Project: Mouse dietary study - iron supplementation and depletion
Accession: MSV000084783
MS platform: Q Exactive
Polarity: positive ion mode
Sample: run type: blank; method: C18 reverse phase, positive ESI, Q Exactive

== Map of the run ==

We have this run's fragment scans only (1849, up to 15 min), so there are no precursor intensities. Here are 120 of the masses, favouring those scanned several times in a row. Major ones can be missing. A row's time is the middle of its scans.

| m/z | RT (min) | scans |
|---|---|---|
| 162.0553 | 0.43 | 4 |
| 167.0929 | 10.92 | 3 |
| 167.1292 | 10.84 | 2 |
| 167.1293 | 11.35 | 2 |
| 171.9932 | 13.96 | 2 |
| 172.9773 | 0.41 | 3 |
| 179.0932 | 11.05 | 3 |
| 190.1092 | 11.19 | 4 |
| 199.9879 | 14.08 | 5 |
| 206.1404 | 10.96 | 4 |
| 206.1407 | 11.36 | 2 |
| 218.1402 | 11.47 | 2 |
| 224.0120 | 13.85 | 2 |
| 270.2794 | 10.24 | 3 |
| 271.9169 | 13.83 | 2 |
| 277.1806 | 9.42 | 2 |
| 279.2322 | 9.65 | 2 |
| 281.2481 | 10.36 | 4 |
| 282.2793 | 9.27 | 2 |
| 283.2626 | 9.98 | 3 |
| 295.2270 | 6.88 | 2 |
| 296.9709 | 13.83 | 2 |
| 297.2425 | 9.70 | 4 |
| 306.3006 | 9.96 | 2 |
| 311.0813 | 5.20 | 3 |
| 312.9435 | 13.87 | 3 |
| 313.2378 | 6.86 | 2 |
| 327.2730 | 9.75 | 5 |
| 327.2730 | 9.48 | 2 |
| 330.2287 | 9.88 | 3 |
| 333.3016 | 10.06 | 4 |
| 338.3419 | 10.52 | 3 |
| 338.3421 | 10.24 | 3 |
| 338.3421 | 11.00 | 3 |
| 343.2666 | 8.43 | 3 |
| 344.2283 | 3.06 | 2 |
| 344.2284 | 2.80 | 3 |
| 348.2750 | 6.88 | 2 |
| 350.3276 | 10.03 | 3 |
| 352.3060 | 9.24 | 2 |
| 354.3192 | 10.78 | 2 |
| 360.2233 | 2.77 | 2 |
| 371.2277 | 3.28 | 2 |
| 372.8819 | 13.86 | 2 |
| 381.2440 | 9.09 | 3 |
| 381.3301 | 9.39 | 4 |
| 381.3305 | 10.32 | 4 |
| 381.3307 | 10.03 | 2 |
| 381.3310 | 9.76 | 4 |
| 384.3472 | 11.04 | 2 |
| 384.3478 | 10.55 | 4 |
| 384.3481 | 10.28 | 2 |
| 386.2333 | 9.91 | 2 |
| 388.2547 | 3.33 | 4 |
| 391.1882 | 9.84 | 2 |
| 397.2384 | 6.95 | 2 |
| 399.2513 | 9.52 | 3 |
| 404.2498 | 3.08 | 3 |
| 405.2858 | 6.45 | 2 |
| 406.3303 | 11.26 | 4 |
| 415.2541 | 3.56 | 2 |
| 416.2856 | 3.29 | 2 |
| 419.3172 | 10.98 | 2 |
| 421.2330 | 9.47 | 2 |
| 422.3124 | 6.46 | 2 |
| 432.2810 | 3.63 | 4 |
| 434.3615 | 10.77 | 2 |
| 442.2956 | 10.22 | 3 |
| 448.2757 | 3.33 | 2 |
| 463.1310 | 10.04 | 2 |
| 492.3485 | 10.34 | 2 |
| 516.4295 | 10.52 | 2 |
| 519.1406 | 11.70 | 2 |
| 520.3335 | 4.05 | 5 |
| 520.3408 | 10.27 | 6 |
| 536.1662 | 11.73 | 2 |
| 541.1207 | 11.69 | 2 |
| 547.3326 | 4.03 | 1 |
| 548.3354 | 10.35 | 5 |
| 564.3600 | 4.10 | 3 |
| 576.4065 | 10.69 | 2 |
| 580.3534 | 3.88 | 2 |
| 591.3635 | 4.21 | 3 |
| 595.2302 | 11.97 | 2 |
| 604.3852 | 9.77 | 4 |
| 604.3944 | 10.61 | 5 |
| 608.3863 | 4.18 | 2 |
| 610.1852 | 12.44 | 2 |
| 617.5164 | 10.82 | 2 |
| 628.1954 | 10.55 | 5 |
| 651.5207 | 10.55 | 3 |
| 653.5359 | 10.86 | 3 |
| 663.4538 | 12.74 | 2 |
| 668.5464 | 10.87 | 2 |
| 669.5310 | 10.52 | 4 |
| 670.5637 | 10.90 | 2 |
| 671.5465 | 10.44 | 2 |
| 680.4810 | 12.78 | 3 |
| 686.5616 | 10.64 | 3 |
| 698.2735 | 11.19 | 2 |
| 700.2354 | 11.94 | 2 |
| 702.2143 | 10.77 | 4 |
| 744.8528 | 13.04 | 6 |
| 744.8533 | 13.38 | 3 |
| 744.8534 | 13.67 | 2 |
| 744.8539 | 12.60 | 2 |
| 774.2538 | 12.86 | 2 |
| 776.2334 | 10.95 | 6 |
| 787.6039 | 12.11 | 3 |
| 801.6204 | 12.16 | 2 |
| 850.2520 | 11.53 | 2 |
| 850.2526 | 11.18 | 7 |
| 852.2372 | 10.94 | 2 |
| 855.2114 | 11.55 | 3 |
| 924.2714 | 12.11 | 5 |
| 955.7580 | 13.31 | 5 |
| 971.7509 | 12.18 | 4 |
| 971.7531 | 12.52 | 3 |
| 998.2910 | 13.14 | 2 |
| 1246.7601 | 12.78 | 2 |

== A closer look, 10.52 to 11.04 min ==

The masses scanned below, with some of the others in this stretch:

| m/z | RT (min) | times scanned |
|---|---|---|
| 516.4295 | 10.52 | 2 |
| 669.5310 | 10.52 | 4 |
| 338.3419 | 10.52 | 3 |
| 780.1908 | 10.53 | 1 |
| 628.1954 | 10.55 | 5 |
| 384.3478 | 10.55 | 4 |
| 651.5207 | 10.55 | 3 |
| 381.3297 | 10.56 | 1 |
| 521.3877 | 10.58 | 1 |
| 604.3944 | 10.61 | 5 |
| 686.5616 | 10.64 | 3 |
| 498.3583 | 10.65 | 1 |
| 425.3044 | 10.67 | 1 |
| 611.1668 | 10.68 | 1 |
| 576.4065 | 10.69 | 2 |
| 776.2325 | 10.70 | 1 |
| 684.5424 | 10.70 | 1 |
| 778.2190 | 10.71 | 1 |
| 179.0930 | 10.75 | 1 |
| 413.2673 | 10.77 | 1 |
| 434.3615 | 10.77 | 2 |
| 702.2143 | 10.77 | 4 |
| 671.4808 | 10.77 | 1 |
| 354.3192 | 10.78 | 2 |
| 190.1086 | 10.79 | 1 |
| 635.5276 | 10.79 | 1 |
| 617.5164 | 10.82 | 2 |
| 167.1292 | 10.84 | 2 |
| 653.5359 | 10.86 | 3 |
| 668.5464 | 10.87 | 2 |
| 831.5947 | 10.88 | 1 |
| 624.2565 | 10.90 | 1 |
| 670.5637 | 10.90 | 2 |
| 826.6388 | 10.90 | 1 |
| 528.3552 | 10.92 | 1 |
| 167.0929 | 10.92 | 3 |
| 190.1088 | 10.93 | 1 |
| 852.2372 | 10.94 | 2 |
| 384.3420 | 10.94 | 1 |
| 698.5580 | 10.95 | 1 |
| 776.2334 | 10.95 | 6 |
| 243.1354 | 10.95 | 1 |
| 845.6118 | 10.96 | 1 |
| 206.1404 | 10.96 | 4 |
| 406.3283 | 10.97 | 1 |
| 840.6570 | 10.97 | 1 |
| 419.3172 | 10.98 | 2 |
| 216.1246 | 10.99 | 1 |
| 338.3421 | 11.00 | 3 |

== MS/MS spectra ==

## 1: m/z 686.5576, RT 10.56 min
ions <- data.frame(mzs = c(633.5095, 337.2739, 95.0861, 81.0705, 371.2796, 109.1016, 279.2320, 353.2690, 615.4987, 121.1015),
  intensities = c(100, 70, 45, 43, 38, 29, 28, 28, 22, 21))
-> Best ion formula, uncertain: C39H76NO8+.
Peak formulas, by exact mass: 81.0705: C6H9+ | 95.0861: C7H11+ | 109.1016: C8H13+ | 121.1015: C9H13+ | 279.2320: C18H31O2+ | 337.2739: C21H37O3+ | 353.2690: C21H37O4+ | 371.2796: C21H39O5+ | 615.4987: C39H67O5+ | 633.5095: C39H69O6+ (loss of 2 H2O + NH3)

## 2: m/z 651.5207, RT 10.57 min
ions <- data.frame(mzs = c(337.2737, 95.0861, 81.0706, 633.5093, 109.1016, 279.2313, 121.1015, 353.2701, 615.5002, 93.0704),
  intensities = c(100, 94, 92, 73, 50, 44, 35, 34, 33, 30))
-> Best ion formula, uncertain: C39H71O7+.
Peak formulas, by exact mass: 81.0706: C6H9+ | 93.0704: C7H9+ | 95.0861: C7H11+ | 109.1016: C8H13+ | 121.1015: C9H13+ | 337.2737: C21H37O3+ | 353.2701: C21H37O4+ | 615.5002: C39H67O5+ (loss of 2 H2O) | 633.5093: C39H69O6+ (loss of H2O)

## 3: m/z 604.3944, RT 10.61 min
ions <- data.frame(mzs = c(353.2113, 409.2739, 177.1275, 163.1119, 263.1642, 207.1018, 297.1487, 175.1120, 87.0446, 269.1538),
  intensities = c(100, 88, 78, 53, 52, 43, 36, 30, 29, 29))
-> Low-mass fragments fit 87.0446 C4H7O2+. No confident formula. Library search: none.

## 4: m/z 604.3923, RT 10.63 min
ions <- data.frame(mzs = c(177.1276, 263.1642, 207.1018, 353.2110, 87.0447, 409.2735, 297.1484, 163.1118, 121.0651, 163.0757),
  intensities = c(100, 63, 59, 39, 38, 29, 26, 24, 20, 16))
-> Low-mass fragments fit 121.0651 C8H9O+, 87.0447 C4H7O2+. No confident formula. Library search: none.

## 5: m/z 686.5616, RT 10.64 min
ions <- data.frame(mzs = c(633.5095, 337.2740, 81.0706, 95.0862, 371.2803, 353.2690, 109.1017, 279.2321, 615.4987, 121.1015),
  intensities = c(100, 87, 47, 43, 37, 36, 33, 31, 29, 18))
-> Low-mass fragments fit 121.1015 C9H13+, 109.1017 C8H13+, 95.0862 C7H11+, 81.0706 C6H9+. No confident formula. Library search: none.

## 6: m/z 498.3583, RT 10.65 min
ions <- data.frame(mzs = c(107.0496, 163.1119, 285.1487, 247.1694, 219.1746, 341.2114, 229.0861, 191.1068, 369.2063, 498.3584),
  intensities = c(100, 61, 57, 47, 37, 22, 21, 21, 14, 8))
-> Composition C31H48NO4+; not identified further.
Peak formulas, by exact mass: 107.0496: C7H7O+ | 163.1119: C11H15O+ | 191.1068: C12H15O2+ | 219.1746: C15H23O+ | 229.0861: C14H13O3+ | 247.1694: C16H23O2+ | 285.1487: C18H21O3+ | 341.2114: C22H29O3+ (loss of C9H19NO) | 369.2063: C23H29O4+ (loss of C8H19N) | 498.3584: precursor

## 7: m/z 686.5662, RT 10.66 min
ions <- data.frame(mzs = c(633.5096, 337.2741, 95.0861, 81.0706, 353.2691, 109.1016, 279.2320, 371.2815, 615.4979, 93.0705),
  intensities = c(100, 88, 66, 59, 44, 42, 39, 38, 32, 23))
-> Low-mass fragments fit 109.1016 C8H13+, 95.0861 C7H11+, 93.0705 C7H9+, 81.0706 C6H9+. No confident formula. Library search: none.

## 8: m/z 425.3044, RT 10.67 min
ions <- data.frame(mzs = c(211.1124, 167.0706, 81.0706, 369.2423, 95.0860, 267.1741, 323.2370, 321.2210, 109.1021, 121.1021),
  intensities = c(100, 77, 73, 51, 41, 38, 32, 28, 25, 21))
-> Ion C28H41O3+, likely [M+H]+ of C28H40O3; structure open. Class: Prenol lipids. A better scan would help confirm this.
Peak formulas, by exact mass: 81.0706: C6H9+ | 95.0860: C7H11+ | 109.1021: C8H13+ | 121.1021: C9H13+ | 167.0706: C9H11O3+ | 211.1124: C15H15O+ | 323.2370: C23H31O+ (loss of C5H10O2) | 369.2423: C24H33O3+ (loss of C4H8)
Possible structures for C28H40O3 [M+H]+ (probability): COC1=CC(=O)C(C)=C(CC=C(C)CCC=C(C)CCC=C(C)CCC=C(C)C)C1=O 0.36 | COC1=CC(=O)C(CC=C(C)CCC=C(C)CCC=C(C)CCC=C(C)C)=C(C)C1=O (in silico) 0.03 | something else 0.61

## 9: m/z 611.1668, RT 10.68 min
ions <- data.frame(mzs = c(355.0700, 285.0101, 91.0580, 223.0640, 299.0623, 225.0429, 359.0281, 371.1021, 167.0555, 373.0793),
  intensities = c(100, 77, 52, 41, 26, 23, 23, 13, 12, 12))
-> Likely siloxane background ion.

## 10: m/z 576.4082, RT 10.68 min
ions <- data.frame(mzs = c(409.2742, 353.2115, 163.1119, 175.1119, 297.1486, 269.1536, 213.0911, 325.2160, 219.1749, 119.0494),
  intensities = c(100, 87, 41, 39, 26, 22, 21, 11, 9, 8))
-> Ion C37H54NO4+, likely [M+NH4]+ of C37H50O4; structure open. Class: Benzene and substituted derivatives.
Peak formulas, by exact mass: 119.0494: C8H7O+ | 163.1119: C11H15O+ | 175.1119: C12H15O+ | 213.0911: C14H13O2+ | 219.1749: C15H23O+ | 269.1536: C18H21O2+ | 297.1486: C19H21O3+ | 353.2115: C23H29O3+ | 409.2742: C27H37O3+ (loss of C10H17NO)

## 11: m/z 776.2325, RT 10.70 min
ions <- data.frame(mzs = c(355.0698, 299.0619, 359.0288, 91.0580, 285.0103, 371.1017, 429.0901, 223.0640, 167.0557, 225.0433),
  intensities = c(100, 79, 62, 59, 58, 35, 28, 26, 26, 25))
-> Likely siloxane background ion.

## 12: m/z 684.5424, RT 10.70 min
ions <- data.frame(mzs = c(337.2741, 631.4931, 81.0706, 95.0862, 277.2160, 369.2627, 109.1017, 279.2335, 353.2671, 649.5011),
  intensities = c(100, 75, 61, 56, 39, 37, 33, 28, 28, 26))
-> Low-mass fragments fit 109.1017 C8H13+, 95.0862 C7H11+, 81.0706 C6H9+. No confident formula. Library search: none.

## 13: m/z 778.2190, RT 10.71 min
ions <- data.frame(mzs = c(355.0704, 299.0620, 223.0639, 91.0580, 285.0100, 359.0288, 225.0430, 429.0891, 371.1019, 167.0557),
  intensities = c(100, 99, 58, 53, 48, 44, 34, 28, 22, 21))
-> Likely siloxane background ion.

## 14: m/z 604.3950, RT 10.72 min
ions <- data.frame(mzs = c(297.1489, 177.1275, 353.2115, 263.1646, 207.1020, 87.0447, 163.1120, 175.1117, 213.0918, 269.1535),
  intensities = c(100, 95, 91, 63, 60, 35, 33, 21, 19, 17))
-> Low-mass fragments fit 87.0447 C4H7O2+. Formula candidates: C33H54N3O7+, score 0.10. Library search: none.

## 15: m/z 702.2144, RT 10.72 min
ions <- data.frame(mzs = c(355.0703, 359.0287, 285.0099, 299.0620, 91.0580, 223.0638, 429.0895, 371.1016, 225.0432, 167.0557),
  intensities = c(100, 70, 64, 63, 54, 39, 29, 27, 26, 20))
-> Likely siloxane background ion.

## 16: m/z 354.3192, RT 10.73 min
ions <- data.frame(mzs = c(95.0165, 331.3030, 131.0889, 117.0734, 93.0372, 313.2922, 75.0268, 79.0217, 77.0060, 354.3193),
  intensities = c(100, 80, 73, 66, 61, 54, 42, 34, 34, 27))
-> No confident formula. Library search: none.

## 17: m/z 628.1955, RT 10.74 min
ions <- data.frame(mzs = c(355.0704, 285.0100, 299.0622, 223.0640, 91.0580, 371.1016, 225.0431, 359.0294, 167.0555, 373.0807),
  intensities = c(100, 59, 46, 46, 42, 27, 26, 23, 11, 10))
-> Likely siloxane background ion.

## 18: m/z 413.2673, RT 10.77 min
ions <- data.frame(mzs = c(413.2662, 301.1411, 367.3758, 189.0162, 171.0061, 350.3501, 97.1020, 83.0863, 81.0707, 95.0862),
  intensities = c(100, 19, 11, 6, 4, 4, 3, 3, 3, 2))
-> Tentatively Dioctyl Phthalate, CCCCCCCCOC(=O)c1ccccc1C(=O)OCCCCCCCC or a related isomer (C24H38O4, [M+Na]+).
Peak formulas, by exact mass: 81.0707: C6H9+ | 83.0863: C6H11+ | 95.0862: C7H11+ | 97.1020: C7H13+ | 189.0162: C8H6NaO4+ | 301.1411: C16H22NaO4+ (loss of C8H16) | 413.2662: precursor
Possible structures for C24H38O4 [M+Na]+ (probability): Dioctyl Phthalate, CCCCCCCCOC(=O)c1ccccc1C(=O)OCCCCCCCC 0.33 | Diisooctyl phthalate, CC(C)CCCCCOC(=O)c1ccccc1C(=O)OCCCCCC(C)C 0.07 | CCCCCCC(C)OC(=O)c1ccccc1C(=O)OC(C)CCCCCC 0.04 | something else 0.56

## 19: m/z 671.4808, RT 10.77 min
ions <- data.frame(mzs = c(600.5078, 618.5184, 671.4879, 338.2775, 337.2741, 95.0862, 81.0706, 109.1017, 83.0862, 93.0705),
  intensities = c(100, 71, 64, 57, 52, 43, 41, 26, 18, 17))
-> Low-mass fragments fit 109.1017 C8H13+, 95.0862 C7H11+, 93.0705 C7H9+, 83.0862 C6H11+, 81.0706 C6H9+. No confident formula. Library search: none.

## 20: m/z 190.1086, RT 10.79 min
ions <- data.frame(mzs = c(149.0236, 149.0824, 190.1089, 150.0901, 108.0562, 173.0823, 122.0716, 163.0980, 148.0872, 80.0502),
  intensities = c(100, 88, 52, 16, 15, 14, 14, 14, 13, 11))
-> Composition C9H12N5+; not identified further.
Peak formulas, by exact mass: 80.0502: C5H6N+ (loss of C4H6N4) | 108.0562: C5H6N3+ (loss of C4H6N2) | 122.0716: C6H8N3+ (loss of C3H4N2) | 148.0872: C8H10N3+ (loss of CH2N2) | 149.0824: C7H9N4+ (loss of C2H3N) | 150.0901: C7H10N4+• | 163.0980: C8H11N4+ (loss of HCN) | 173.0823: C9H9N4+ (loss of NH3) | 190.1089: precursor

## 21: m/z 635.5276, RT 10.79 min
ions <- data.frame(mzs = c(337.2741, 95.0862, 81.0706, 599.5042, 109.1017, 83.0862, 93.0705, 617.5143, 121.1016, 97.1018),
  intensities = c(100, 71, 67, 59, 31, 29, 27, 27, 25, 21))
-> Ion C39H71O6+, likely [M+H]+ of C39H70O6; structure open. Class: Fatty Acyls.
Peak formulas, by exact mass: 81.0706: C6H9+ | 83.0862: C6H11+ | 93.0705: C7H9+ | 95.0862: C7H11+ | 97.1018: C7H13+ | 109.1017: C8H13+ | 121.1016: C9H13+ | 337.2741: C21H37O3+ | 599.5042: C39H67O4+ (loss of 2 H2O) | 617.5143: C39H69O5+ (loss of H2O)

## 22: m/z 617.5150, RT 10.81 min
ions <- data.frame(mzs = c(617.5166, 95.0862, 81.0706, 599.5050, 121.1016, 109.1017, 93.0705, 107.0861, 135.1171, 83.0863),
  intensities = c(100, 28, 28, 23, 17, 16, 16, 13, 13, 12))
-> Elutes with scan 21, and together they fit one molecule, C39H70O6, as [M+H]+ there and [M+H-H2O]+ here. The ion is then C39H69O5+.
Peak formulas, by exact mass: 81.0706: C6H9+ | 83.0863: C6H11+ | 93.0705: C7H9+ | 95.0862: C7H11+ | 107.0861: C8H11+ | 109.1017: C8H13+ | 121.1016: C9H13+ | 135.1171: C10H15+ | 599.5050: C39H67O4+ (loss of H2O) | 617.5166: precursor

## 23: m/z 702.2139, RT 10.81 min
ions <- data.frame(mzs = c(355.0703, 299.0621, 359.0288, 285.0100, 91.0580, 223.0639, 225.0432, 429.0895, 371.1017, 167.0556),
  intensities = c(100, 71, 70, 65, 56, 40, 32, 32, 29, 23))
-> Likely siloxane background ion.

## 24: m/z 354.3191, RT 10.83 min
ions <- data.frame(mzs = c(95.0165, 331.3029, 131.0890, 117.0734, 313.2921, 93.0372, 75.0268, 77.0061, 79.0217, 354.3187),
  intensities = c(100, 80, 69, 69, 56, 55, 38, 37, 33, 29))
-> No confident formula. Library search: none.

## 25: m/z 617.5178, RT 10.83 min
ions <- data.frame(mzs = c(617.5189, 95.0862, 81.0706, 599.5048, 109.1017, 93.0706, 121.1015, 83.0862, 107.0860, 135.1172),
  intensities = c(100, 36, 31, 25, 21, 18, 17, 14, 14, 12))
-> Comes out with scan 21, and together they fit one molecule, C39H70O6, as [M+H]+ there and [M+H-H2O]+ here. The ion is then C39H69O5+.
Peak formulas, by exact mass: 81.0706: C6H9+ | 83.0862: C6H11+ | 93.0706: C7H9+ | 95.0862: C7H11+ | 107.0860: C8H11+ | 109.1017: C8H13+ | 121.1015: C9H13+ | 135.1172: C10H15+ | 599.5048: C39H67O4+ (loss of H2O) | 617.5189: precursor

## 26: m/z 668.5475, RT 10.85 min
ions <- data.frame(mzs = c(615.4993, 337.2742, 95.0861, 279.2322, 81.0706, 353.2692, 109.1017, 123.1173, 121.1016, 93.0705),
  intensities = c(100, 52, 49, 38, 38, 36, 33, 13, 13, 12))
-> Best ion formula, uncertain: C39H74NO7+.
Peak formulas, by exact mass: 81.0706: C6H9+ | 93.0705: C7H9+ | 95.0861: C7H11+ | 109.1017: C8H13+ | 121.1016: C9H13+ | 123.1173: C9H15+ | 279.2322: C18H31O2+ | 337.2742: C21H37O3+ | 353.2692: C21H37O4+ | 615.4993: C39H67O5+ (loss of 2 H2O + NH3)

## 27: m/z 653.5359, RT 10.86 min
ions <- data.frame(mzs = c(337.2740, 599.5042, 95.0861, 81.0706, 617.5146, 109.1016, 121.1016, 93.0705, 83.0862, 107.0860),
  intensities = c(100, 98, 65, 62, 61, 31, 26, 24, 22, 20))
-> Best ion formula, uncertain: C39H73O7+.
Peak formulas, by exact mass: 81.0706: C6H9+ | 83.0862: C6H11+ | 93.0705: C7H9+ | 95.0861: C7H11+ | 107.0860: C8H11+ | 109.1016: C8H13+ | 121.1016: C9H13+ | 337.2740: C21H37O3+ | 599.5042: C39H67O4+ (loss of 3 H2O) | 617.5146: C39H69O5+ (loss of 2 H2O)

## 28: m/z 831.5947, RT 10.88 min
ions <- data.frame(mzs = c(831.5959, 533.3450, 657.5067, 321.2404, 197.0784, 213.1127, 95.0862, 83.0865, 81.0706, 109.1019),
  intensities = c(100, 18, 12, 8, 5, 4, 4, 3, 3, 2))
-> Low-mass fragments fit 109.1019 C8H13+, 95.0862 C7H11+, 83.0865 C6H11+, 81.0706 C6H9+. No confident formula. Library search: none.

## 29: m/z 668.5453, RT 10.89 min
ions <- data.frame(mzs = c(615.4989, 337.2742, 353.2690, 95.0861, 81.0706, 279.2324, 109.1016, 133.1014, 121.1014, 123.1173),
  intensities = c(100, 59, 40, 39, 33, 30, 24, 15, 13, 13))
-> Best ion formula, uncertain: C39H74NO7+.
Peak formulas, by exact mass: 81.0706: C6H9+ | 95.0861: C7H11+ | 109.1016: C8H13+ | 121.1014: C9H13+ | 123.1173: C9H15+ | 133.1014: C10H13+ | 279.2324: C18H31O2+ | 337.2742: C21H37O3+ | 353.2690: C21H37O4+ | 615.4989: C39H67O5+ (loss of 2 H2O + NH3)

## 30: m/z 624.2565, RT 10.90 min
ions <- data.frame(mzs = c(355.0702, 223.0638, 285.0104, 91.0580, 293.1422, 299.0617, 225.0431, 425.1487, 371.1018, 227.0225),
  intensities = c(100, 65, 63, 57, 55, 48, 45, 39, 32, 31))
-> Likely siloxane background ion.

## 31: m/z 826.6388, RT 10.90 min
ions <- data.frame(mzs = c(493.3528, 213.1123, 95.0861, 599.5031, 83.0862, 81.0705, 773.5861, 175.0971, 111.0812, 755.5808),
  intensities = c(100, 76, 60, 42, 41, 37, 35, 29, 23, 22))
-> Low-mass fragments fit 111.0812 C7H11O+, 95.0861 C7H11+, 83.0862 C6H11+, 81.0705 C6H9+. No confident formula. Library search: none.

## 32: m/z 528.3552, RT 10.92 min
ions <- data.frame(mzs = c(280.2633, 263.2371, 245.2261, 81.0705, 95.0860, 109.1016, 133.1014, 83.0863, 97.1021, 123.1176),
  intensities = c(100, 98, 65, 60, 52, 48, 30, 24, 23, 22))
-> Low-mass fragments fit 133.1014 C10H13+, 123.1176 C9H15+, 109.1016 C8H13+, 97.1021 C7H13+, 95.0860 C7H11+, 83.0863 C6H11+, 81.0705 C6H9+. No confident formula. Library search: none.

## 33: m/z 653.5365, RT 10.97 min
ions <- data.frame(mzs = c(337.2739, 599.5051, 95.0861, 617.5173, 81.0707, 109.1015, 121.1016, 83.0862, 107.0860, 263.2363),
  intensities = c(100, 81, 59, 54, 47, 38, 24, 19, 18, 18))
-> Best ion formula, uncertain: C39H73O7+.
Peak formulas, by exact mass: 81.0707: C6H9+ | 83.0862: C6H11+ | 95.0861: C7H11+ | 107.0860: C8H11+ | 109.1015: C8H13+ | 121.1016: C9H13+ | 337.2739: C21H37O3+ | 599.5051: C39H67O4+ (loss of 3 H2O) | 617.5173: C39H69O5+ (loss of 2 H2O)

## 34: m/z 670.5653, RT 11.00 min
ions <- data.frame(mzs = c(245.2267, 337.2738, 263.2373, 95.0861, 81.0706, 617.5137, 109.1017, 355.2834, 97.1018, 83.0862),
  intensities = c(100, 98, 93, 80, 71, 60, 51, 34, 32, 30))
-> Ion C39H76NO7+, likely [M+NH4]+ of C39H72O7; structure open.
Peak formulas, by exact mass: 81.0706: C6H9+ | 83.0862: C6H11+ | 95.0861: C7H11+ | 97.1018: C7H13+ | 109.1017: C8H13+ | 245.2267: C18H29+ | 263.2373: C18H31O+ | 337.2738: C21H37O3+ | 617.5137: C39H69O5+ (loss of 2 H2O + NH3)

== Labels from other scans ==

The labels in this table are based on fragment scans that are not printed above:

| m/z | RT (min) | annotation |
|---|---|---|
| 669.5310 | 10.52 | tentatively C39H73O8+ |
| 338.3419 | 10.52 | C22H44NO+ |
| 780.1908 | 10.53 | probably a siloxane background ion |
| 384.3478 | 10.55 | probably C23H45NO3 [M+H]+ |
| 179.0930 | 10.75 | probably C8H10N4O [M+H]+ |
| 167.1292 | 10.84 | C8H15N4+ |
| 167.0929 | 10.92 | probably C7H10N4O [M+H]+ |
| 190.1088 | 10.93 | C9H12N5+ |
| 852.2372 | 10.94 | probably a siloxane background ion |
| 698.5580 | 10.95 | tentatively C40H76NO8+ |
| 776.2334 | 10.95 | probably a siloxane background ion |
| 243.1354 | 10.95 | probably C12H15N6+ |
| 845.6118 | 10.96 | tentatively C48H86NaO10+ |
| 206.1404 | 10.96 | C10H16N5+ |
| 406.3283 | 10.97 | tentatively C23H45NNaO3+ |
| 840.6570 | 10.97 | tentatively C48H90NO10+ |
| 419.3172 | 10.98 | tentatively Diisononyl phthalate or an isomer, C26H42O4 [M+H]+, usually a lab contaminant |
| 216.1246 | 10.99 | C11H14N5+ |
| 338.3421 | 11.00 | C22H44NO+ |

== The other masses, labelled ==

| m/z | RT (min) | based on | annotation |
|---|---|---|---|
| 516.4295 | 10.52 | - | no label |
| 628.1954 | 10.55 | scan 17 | probably a siloxane background ion |
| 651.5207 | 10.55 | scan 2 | tentatively C39H71O7+ |
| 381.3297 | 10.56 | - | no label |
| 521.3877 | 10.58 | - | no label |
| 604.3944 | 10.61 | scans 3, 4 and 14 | no label |
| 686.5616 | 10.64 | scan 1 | tentatively C39H76NO8+ |
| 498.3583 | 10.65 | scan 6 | C31H48NO4+ |
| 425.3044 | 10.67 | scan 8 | probably C28H40O3 [M+H]+ |
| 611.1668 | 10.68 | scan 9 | probably a siloxane background ion |
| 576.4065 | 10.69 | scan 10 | probably C37H50O4 [M+NH4]+ |
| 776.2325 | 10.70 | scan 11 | probably a siloxane background ion |
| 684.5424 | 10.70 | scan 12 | no label |
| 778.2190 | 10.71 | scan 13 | probably a siloxane background ion |
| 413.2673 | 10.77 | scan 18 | tentatively Dioctyl Phthalate or an isomer, C24H38O4 [M+Na]+, usually a lab contaminant |
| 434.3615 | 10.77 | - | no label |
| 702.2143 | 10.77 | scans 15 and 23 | probably a siloxane background ion |
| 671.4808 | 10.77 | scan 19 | no label |
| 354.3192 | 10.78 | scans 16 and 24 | no label |
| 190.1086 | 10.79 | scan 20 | C9H12N5+ |
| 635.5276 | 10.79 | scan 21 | probably C39H70O6 [M+H]+ |
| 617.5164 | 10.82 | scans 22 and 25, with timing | probably [M+H-2H2O]+ of the molecule that gives 670.5637 (C39H72O7) |
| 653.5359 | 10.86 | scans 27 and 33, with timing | probably [M+H]+ of the molecule that gives 670.5637 (C39H72O7) |
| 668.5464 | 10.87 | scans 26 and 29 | tentatively C39H74NO7+ |
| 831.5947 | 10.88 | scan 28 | no label |
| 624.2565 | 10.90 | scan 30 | probably a siloxane background ion |
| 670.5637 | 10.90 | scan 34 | probably C39H72O7 [M+NH4]+ |
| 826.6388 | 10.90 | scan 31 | no label |
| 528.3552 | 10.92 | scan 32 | no label |
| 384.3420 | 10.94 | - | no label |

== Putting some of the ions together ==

- At 10.90 min, 3 masses probably come from one molecule, C39H72O7: 670.5637 [M+NH4]+, 653.5359 [M+H]+ and 617.5164 [M+H-2H2O]+.